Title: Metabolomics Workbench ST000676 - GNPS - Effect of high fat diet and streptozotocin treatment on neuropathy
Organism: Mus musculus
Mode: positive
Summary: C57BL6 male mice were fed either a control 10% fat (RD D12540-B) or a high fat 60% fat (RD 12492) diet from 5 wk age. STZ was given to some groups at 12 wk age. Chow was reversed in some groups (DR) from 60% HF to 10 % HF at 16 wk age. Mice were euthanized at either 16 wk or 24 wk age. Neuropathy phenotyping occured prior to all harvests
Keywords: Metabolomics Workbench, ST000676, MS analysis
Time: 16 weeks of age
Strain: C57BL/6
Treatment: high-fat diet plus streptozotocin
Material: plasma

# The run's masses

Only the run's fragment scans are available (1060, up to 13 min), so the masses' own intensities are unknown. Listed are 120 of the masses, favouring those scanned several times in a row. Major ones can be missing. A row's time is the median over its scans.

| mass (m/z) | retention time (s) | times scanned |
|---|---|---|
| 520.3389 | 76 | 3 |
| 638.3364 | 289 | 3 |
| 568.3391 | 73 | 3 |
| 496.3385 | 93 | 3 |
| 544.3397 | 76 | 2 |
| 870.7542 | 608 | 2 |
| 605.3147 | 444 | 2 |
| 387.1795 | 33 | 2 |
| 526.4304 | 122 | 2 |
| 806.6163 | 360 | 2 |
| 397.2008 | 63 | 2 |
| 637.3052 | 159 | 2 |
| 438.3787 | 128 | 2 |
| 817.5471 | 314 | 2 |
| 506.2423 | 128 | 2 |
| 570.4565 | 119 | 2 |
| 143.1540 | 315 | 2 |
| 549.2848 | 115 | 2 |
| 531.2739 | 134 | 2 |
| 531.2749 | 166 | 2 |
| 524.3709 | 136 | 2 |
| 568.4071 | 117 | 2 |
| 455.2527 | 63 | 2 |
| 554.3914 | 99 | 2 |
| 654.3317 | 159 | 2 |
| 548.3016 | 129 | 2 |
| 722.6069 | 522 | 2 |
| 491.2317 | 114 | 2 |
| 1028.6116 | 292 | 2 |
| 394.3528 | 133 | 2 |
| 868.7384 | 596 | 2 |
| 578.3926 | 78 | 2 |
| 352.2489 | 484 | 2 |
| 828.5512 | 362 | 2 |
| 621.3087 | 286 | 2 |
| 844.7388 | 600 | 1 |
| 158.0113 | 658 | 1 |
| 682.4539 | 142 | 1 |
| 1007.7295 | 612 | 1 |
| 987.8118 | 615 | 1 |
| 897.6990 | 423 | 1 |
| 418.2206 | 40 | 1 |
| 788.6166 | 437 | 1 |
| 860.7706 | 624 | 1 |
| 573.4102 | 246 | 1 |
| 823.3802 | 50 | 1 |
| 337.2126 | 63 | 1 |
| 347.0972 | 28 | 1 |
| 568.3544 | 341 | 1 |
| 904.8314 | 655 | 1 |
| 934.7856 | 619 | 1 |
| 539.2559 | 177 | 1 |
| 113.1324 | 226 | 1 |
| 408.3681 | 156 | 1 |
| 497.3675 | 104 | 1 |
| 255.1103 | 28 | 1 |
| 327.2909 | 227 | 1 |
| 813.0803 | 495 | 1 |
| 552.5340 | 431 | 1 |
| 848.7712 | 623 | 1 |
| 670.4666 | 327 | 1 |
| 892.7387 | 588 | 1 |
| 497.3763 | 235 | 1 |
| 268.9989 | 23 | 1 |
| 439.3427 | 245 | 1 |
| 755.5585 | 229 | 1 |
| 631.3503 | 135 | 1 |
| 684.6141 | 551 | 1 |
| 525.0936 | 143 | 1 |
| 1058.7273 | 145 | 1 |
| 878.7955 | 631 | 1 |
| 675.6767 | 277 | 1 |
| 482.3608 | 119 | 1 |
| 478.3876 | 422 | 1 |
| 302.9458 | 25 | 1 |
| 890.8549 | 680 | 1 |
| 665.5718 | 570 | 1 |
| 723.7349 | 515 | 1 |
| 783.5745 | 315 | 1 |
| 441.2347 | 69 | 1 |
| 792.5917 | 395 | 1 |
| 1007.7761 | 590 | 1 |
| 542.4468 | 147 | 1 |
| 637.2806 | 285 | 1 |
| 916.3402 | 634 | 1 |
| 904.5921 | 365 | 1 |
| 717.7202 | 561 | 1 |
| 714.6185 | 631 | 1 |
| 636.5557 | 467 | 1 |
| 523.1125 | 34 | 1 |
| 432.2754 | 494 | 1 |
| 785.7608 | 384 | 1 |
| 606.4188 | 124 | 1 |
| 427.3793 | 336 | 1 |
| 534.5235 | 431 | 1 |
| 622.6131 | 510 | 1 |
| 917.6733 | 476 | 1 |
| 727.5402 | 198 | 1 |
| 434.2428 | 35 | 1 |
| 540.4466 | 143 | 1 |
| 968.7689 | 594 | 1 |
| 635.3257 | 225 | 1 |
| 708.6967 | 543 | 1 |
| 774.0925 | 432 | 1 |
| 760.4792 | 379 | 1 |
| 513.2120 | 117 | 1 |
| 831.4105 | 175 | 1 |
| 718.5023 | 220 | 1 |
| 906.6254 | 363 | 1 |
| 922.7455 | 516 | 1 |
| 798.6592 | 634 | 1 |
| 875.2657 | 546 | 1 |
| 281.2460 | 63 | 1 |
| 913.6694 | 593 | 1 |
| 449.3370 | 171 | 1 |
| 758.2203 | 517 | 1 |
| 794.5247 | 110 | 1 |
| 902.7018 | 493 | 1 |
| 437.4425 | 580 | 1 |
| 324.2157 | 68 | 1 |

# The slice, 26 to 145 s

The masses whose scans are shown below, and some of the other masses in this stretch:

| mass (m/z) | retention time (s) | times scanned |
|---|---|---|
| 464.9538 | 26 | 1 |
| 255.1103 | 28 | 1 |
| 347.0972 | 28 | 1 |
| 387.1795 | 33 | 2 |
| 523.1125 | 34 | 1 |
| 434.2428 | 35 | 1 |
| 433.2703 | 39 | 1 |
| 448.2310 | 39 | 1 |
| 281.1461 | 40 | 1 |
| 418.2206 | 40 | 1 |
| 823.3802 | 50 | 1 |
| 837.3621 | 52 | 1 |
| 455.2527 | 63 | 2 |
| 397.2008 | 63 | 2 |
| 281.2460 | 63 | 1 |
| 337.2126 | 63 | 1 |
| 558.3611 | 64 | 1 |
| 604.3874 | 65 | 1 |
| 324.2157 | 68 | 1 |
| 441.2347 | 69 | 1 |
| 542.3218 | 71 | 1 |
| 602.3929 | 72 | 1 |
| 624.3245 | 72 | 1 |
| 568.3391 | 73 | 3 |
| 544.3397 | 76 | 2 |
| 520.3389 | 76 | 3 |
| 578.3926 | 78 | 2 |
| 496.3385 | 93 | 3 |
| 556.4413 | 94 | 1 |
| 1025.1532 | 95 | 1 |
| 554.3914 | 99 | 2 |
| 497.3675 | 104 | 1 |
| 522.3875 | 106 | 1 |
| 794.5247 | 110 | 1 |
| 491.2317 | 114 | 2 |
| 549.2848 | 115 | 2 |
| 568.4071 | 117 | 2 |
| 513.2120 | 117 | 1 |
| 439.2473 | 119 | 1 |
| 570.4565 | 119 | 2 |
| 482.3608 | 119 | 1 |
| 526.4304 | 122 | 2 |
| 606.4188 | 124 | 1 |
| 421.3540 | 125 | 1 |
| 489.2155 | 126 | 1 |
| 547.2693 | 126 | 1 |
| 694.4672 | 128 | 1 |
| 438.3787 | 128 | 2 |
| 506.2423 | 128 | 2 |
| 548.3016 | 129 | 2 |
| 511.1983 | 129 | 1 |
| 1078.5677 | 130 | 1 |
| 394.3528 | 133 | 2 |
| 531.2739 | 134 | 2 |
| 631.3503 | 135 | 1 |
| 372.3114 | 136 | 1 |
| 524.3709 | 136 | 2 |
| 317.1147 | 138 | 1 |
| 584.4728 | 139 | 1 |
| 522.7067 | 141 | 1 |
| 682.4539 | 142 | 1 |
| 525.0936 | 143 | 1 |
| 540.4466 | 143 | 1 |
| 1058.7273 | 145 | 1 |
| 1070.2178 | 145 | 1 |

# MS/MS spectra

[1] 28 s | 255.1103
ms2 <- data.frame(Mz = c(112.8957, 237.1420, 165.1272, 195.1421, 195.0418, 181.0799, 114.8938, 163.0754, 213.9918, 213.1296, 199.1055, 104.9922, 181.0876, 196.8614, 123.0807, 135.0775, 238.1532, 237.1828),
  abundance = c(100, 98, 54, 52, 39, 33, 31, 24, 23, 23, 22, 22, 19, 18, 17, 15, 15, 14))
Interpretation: By mass alone: 123.0807 C8H11O+.

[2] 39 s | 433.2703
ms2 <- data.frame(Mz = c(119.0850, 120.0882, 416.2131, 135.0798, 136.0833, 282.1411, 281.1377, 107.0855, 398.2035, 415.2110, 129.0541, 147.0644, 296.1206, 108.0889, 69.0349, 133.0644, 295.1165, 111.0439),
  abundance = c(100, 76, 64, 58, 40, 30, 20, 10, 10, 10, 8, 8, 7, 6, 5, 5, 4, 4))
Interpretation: By mass alone: 119.0850 C9H11+, 107.0855 C8H11+.

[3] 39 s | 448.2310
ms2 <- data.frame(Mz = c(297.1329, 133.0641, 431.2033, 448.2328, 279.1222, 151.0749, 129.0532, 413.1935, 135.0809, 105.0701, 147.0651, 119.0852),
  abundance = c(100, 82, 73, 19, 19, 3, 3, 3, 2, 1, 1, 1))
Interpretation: Likely formula C24H30O7 ([M+NH4]+, ion C24H34NO7+).
Peaks: 448.2328: C24H34NO7+ precursor; 431.2033: C24H31O7+ (NH3 lost); 297.1329: C15H21O6+ (C9H13NO lost); 279.1222: C15H19O5+ (C9H15NO2 lost); 133.0641: C9H9O+

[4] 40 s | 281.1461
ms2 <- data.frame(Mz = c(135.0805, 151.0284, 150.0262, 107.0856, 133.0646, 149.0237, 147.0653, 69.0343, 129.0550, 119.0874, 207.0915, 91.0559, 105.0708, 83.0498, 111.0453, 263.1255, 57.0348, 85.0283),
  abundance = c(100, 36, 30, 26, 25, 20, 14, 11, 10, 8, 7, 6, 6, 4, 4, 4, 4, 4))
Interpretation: By mass alone: 129.0550 C6H9O3+, 107.0856 C8H11+, 69.0343 C4H5O+.

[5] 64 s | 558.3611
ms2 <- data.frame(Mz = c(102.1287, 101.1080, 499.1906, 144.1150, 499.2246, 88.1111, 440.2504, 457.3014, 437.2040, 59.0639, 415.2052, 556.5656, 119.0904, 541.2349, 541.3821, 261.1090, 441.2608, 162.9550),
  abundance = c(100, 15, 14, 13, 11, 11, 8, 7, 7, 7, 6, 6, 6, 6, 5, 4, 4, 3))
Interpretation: By mass alone: 102.1287 C6H16N+, 101.1080 C5H13N2+, 88.1111 C5H14N+.

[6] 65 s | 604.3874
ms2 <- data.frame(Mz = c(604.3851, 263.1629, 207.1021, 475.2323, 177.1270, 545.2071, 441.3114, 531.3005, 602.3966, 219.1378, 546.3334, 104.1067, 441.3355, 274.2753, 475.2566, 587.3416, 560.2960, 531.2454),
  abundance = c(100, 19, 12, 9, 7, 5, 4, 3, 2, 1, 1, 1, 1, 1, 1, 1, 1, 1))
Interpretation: [M+NH4]+ of C34H50O8, probably Cc1cc(CCC(=O)OCCOCCOCCOC(=O)CCc2cc(C)c(O)c(C(C)(C)C)c2)cc(C(C)(C)C)c1O.
Possible structures for C34H50O8 [M+NH4]+ (probability): Cc1cc(CCC(=O)OCCOCCOCCOC(=O)CCc2cc(C)c(O)c(C(C)(C)C)c2)cc(C(C)(C)C)c1O (76%); Cc1cc(O)c(C(C)(C)C)cc1CCC(=O)OCCOCCOCCOC(=O)CCc1cc(C(C)(C)C)c(O)cc1C (5%); none of these (19%)
Peaks: 604.3851: C34H54NO8+ precursor; 475.2323: C26H35O8+ (C8H19N lost); 441.3355: C29H45O3+ (C5H9NO5 lost); 441.3114: C32H41O+; 274.2753: C16H36NO2+; 263.1629: C16H23O3+; 219.1378: C14H19O2+; 207.1021: C12H15O3+; 177.1270: C12H17O+

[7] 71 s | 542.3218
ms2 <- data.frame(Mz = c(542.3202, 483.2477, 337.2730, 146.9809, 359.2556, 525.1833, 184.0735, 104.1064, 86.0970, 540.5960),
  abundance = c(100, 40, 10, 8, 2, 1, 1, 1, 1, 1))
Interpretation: Likely formula C26H50NO7P ([M+Na]+, ion C26H50NNaO7P+).
Peaks: 542.3202: C26H50NNaO7P+ precursor; 483.2477: C23H41NaO7P+ (C3H9N lost); 146.9809: C2H5NaO4P+

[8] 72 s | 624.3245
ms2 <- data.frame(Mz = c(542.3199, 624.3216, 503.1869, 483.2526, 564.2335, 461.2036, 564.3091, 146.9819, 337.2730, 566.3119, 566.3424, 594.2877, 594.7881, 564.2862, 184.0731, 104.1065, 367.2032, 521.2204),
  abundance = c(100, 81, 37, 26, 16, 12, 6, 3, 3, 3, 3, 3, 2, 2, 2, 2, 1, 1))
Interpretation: A weak lead: PC 22:4;O, C30H52NO9P, [M+Na]+.
Peaks: 624.3216: C30H52NNaO9P+ precursor; 461.2036: C23H35NaO6P+ (C7H17NO3 lost)

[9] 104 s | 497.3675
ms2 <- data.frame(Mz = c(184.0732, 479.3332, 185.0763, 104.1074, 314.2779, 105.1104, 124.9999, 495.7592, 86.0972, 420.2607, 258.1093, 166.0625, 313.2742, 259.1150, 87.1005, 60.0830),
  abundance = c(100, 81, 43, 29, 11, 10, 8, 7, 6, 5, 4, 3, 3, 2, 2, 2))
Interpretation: By mass alone: 104.1074 C5H14NO+, 86.0972 C5H12N+. Commonly read as 104.1074 (choline), though other structures fit.

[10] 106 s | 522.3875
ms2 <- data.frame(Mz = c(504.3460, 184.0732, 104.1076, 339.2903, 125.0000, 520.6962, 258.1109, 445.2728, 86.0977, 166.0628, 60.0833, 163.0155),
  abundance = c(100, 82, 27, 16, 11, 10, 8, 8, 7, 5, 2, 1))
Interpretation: The ion is C27H57NO6P+.
Peaks: 339.2903: C21H39O3+; 184.0732: C5H15NO4P+; 166.0628: C5H13NO3P+; 125.0000: C2H6O4P+; 104.1076: C5H14NO+

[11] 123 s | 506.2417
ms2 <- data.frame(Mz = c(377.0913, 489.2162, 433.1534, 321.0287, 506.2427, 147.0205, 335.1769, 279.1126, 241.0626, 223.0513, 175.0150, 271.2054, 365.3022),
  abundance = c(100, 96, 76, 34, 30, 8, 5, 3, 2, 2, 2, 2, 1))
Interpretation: Likely formula C23H38O7P2 ([M+NH4]+, ion C23H42NO7P2+).
Possible structures for C23H38O7P2 [M+NH4]+ (probability): CC(C)(C)c1cc(C(C)(C)C)c(OP2OCC3(CO2)COP(=O)(O)OC3)c(C(C)(C)C)c1 (in silico) (18%); none of these (82%)
Peaks: 506.2427: C23H42NO7P2+ precursor; 489.2162: C23H39O7P2+ (NH3 lost); 433.1534: C19H31O7P2+ (C4H11N lost); 377.0913: C15H23O7P2+ (C8H19N lost); 335.1769: C19H28O3P+; 321.0287: C11H15O7P2+ (C12H27N lost); 147.0205: C5H8O3P+

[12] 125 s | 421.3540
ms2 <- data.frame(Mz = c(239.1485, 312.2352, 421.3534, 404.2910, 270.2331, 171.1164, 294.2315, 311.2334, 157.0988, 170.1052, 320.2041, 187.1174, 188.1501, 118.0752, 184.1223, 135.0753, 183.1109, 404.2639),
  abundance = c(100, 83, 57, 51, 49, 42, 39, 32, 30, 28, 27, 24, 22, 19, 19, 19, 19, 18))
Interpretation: Tentative composition C23H49O6+. A better scan would help confirm this.

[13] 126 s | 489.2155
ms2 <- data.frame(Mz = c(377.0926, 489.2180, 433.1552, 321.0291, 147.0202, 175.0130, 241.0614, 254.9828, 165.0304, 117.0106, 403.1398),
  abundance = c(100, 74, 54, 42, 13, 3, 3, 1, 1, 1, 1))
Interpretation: Appears at about the same time as scan 11, and together they fit one molecule, C23H38O7P2, as [M+NH4]+ there and [M+H]+ here. The ion is then C23H39O7P2+.
Peaks: 489.2180: C23H39O7P2+ precursor; 433.1552: C19H31O7P2+ (C4H8 lost); 377.0926: C15H23O7P2+ (C8H16 lost); 321.0291: C11H15O7P2+ (C12H24 lost); 147.0202: C5H8O3P+

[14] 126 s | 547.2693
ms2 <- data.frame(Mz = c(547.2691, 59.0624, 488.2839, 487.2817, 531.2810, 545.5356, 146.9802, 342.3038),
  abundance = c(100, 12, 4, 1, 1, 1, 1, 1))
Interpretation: Tentative composition C25H45N2O7P2+. Another ion of the same compound would help confirm this.

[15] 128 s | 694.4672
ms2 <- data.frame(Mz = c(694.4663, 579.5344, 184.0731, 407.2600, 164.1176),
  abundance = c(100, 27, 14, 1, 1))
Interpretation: Tentative composition C35H69NO10P+. A better scan would help confirm this.

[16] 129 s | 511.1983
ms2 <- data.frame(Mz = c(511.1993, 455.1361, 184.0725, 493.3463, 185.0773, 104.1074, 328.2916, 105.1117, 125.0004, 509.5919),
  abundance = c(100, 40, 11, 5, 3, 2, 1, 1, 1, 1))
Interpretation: Elutes with scan 11, and together they fit one molecule, C23H38O7P2, as [M+NH4]+ there and [M+Na]+ here. So this ion is probably C23H38NaO7P2+.
Peaks: 511.1993: C23H38NaO7P2+ precursor; 455.1361: C19H30NaO7P2+ (C4H8 lost)

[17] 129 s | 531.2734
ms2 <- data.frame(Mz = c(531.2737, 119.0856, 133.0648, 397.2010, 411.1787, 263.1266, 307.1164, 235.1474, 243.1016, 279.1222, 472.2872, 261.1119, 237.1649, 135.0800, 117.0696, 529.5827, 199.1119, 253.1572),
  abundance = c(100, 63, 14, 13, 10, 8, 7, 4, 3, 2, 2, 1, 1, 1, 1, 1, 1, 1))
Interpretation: Tentative composition C33H39O6+. Another ion of the same compound would help confirm this.
Peaks: 531.2737: C33H39O6+ precursor; 411.1787: C24H27O6+ (C9H12 lost); 397.2010: C24H29O5+ (C9H10O lost); 307.1164: C16H19O6+; 263.1266: C15H19O4+; 243.1016: C15H15O3+; 235.1474: C18H19+; 133.0648: C9H9O+; 119.0856: C9H11+

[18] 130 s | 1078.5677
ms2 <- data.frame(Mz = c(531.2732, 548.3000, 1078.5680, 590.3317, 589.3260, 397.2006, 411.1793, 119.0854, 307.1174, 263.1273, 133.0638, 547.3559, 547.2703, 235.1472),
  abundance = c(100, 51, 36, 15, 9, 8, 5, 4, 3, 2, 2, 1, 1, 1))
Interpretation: Tentative composition C66H80NO12+. Another ion of the same compound would help confirm this. Some main peaks are unassigned, so the spectrum may be mixed.

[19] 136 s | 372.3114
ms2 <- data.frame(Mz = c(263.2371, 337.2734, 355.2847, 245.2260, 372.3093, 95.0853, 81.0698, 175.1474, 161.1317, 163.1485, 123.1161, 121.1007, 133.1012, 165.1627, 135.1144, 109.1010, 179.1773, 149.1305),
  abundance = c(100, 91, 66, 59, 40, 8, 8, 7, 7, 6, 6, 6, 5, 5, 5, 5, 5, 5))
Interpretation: The ion is C21H42NO4+. Class: Fatty Acyls.
Peaks: 372.3093: C21H42NO4+ precursor; 355.2847: C21H39O4+ (NH3 lost); 337.2734: C21H37O3+ (H2O + NH3 lost); 263.2371: C18H31O+; 245.2260: C18H29+; 175.1474: C13H19+; 165.1627: C12H21+; 163.1485: C12H19+; 161.1317: C12H17+; 133.1012: C10H13+; 123.1161: C9H15+; 121.1007: C9H13+; 109.1010: C8H13+; 95.0853: C7H11+; 81.0698: C6H9+

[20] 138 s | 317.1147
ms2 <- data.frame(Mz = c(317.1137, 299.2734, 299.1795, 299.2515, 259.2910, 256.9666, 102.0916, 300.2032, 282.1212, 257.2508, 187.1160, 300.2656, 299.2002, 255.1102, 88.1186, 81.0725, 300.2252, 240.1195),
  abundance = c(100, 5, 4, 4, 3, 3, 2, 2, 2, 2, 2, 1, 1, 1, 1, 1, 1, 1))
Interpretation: Tentative composition C19H18NaO3+. Another ion of the same compound would help confirm this.

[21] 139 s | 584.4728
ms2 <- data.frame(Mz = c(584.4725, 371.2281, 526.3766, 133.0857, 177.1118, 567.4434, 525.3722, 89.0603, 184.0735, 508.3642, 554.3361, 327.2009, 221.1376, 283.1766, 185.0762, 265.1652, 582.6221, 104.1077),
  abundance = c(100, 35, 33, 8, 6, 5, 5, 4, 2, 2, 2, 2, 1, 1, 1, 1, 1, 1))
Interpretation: [M+NH4]+ of C30H62O9; a weak lead is CCCCCCCCCCCCCCOCCOCCOCCOCCOCCOCCOCCOCCO or something close to it.
Possible structures for C30H62O9 [M+NH4]+ (probability): CCCCCCCCCCCCCCOCCOCCOCCOCCOCCOCCOCCOCCO (39%); CCCCCCCCCCCCC(C)OCCOCCOCCOCCOCCOCCOCCOCCO (in silico) (5%); none of these (56%)
Peaks: 584.4725: C30H66NO9+ precursor; 567.4434: C30H63O9+ (NH3 lost); 371.2281: C16H35O9+; 327.2009: C14H31O8+; 221.1376: C10H21O5+; 177.1118: C8H17O4+; 133.0857: C6H13O3+; 89.0603: C4H9O2+

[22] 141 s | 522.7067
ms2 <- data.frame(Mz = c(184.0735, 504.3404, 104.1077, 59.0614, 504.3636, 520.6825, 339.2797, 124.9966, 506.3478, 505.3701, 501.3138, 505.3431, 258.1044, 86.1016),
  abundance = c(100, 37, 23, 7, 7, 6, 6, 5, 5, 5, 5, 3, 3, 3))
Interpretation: By mass alone: 104.1077 C5H14NO+, 59.0614 C2H7N2+. Commonly read as 104.1077 (choline), though other structures fit.

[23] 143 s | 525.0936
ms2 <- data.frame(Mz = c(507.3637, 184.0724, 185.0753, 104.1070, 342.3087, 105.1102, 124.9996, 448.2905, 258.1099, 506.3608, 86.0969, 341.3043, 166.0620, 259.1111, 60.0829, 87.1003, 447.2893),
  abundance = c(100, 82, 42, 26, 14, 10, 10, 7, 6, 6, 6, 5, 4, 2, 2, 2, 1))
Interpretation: By mass alone: 104.1070 C5H14NO+, 86.0969 C5H12N+. Commonly read as 104.1070 (choline), though other structures fit.

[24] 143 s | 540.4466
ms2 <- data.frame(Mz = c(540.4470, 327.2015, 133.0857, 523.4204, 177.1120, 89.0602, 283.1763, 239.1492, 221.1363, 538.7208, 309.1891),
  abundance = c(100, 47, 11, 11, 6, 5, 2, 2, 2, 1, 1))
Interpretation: Likely formula C28H58O8 ([M+NH4]+, ion C28H62NO8+).
Possible structures for C28H58O8 [M+NH4]+ (probability): CCCCCCCCCCCCCCOCCOCCOCCOCCOCCOCCOCCO (26%); CCCCCCCCCCCCC(C)OCCOCCOCCOCCOCCOCCOCCO (in silico) (6%); none of these (68%)
Peaks: 540.4470: C28H62NO8+ precursor; 523.4204: C28H59O8+ (NH3 lost); 327.2015: C14H31O8+

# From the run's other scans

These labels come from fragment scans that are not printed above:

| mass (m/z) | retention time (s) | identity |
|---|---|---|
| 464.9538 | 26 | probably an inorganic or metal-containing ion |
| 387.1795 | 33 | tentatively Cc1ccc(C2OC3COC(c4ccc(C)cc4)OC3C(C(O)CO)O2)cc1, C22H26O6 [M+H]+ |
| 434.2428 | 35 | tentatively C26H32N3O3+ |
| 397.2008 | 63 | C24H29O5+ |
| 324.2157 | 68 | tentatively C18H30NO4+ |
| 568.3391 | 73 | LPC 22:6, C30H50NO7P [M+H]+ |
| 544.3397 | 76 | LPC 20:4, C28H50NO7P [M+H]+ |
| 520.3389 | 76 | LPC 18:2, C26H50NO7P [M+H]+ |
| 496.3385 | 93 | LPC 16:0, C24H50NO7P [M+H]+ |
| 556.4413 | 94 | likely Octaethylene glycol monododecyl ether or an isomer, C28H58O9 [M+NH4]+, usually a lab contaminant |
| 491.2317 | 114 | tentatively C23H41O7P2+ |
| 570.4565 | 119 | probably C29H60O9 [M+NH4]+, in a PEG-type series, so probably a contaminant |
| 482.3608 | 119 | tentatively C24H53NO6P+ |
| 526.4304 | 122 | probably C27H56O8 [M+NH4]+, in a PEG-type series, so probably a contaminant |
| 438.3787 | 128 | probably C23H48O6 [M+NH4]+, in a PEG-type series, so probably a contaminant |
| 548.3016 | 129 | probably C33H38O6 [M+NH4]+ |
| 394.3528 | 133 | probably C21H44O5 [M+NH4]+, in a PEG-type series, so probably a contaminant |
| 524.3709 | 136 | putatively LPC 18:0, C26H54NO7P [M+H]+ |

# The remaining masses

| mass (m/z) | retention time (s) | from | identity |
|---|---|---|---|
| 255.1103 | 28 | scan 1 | unknown |
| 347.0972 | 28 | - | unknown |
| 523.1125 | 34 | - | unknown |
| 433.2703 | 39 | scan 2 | unknown |
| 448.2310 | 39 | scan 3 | probably C24H30O7 [M+NH4]+ |
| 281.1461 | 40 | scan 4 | unknown |
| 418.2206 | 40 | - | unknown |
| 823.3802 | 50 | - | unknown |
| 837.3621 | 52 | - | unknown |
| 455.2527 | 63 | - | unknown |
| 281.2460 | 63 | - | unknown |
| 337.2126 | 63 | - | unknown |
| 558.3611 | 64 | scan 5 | unknown |
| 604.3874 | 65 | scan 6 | likely Cc1cc(CCC(=O)OCCOCCOCCOC(=O)CCc2cc(C)c(O)c(C(C)(C)C)c2)cc(C(C)(C)C)c1O, C34H50O8 [M+NH4]+, usually a lab contaminant |
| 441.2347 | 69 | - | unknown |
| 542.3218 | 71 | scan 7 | probably C26H50NO7P [M+Na]+ |
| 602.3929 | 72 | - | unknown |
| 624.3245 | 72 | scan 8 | tentatively PC 22:4;O, C30H52NO9P [M+Na]+ |
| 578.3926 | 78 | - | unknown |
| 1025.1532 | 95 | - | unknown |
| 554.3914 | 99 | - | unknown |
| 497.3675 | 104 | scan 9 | unknown |
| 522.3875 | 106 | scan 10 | C27H57NO6P+ |
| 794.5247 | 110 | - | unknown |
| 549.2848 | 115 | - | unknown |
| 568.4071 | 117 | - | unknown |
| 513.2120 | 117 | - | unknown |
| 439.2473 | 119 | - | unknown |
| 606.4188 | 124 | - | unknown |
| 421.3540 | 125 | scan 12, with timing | probably [M+H]+ of the molecule that gives 438.3787 (C23H48O6), in a PEG-type series, so probably a contaminant |
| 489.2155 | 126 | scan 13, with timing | probably [M+H]+ of the molecule that gives 506.2423 (C23H38O7P2) |
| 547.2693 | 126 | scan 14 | tentatively C25H45N2O7P2+ |
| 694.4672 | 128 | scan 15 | tentatively C35H69NO10P+ |
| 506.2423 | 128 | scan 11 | probably C23H38O7P2 [M+NH4]+ |
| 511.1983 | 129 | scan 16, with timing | probably [M+Na]+ of the molecule that gives 506.2423 (C23H38O7P2) |
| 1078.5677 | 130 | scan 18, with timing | probably [2M+NH4]+ of the molecule that gives 548.3016 (C33H38O6) |
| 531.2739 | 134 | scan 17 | tentatively C33H39O6+ |
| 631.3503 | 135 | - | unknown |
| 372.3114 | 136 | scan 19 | C21H42NO4+ |
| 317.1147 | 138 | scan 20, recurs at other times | tentatively C19H18NaO3+ (perhaps background, or a peak's tail) |
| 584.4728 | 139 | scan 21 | tentatively CCCCCCCCCCCCCCOCCOCCOCCOCCOCCOCCOCCOCCO or an isomer, C30H62O9 [M+NH4]+, usually a lab contaminant |
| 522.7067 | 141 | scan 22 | unknown |
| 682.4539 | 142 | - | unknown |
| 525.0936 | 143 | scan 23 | unknown |
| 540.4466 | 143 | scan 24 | probably C28H58O8 [M+NH4]+, in a PEG-type series, so probably a contaminant |
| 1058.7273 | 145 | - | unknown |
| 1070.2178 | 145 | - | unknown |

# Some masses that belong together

- At 128 s, 2 masses probably come from one molecule, C23H48O6, in a PEG-type series, so probably a contaminant: 438.3787 [M+NH4]+ and 421.3540 [M+H]+.
- At 128 s, 3 masses probably come from one molecule, C23H38O7P2: 506.2423 [M+NH4]+, 489.2155 [M+H]+ and 511.1983 [M+Na]+.
- At 129 s, 2 masses probably come from one molecule, C33H38O6: 548.3016 [M+NH4]+ and 1078.5677 [2M+NH4]+.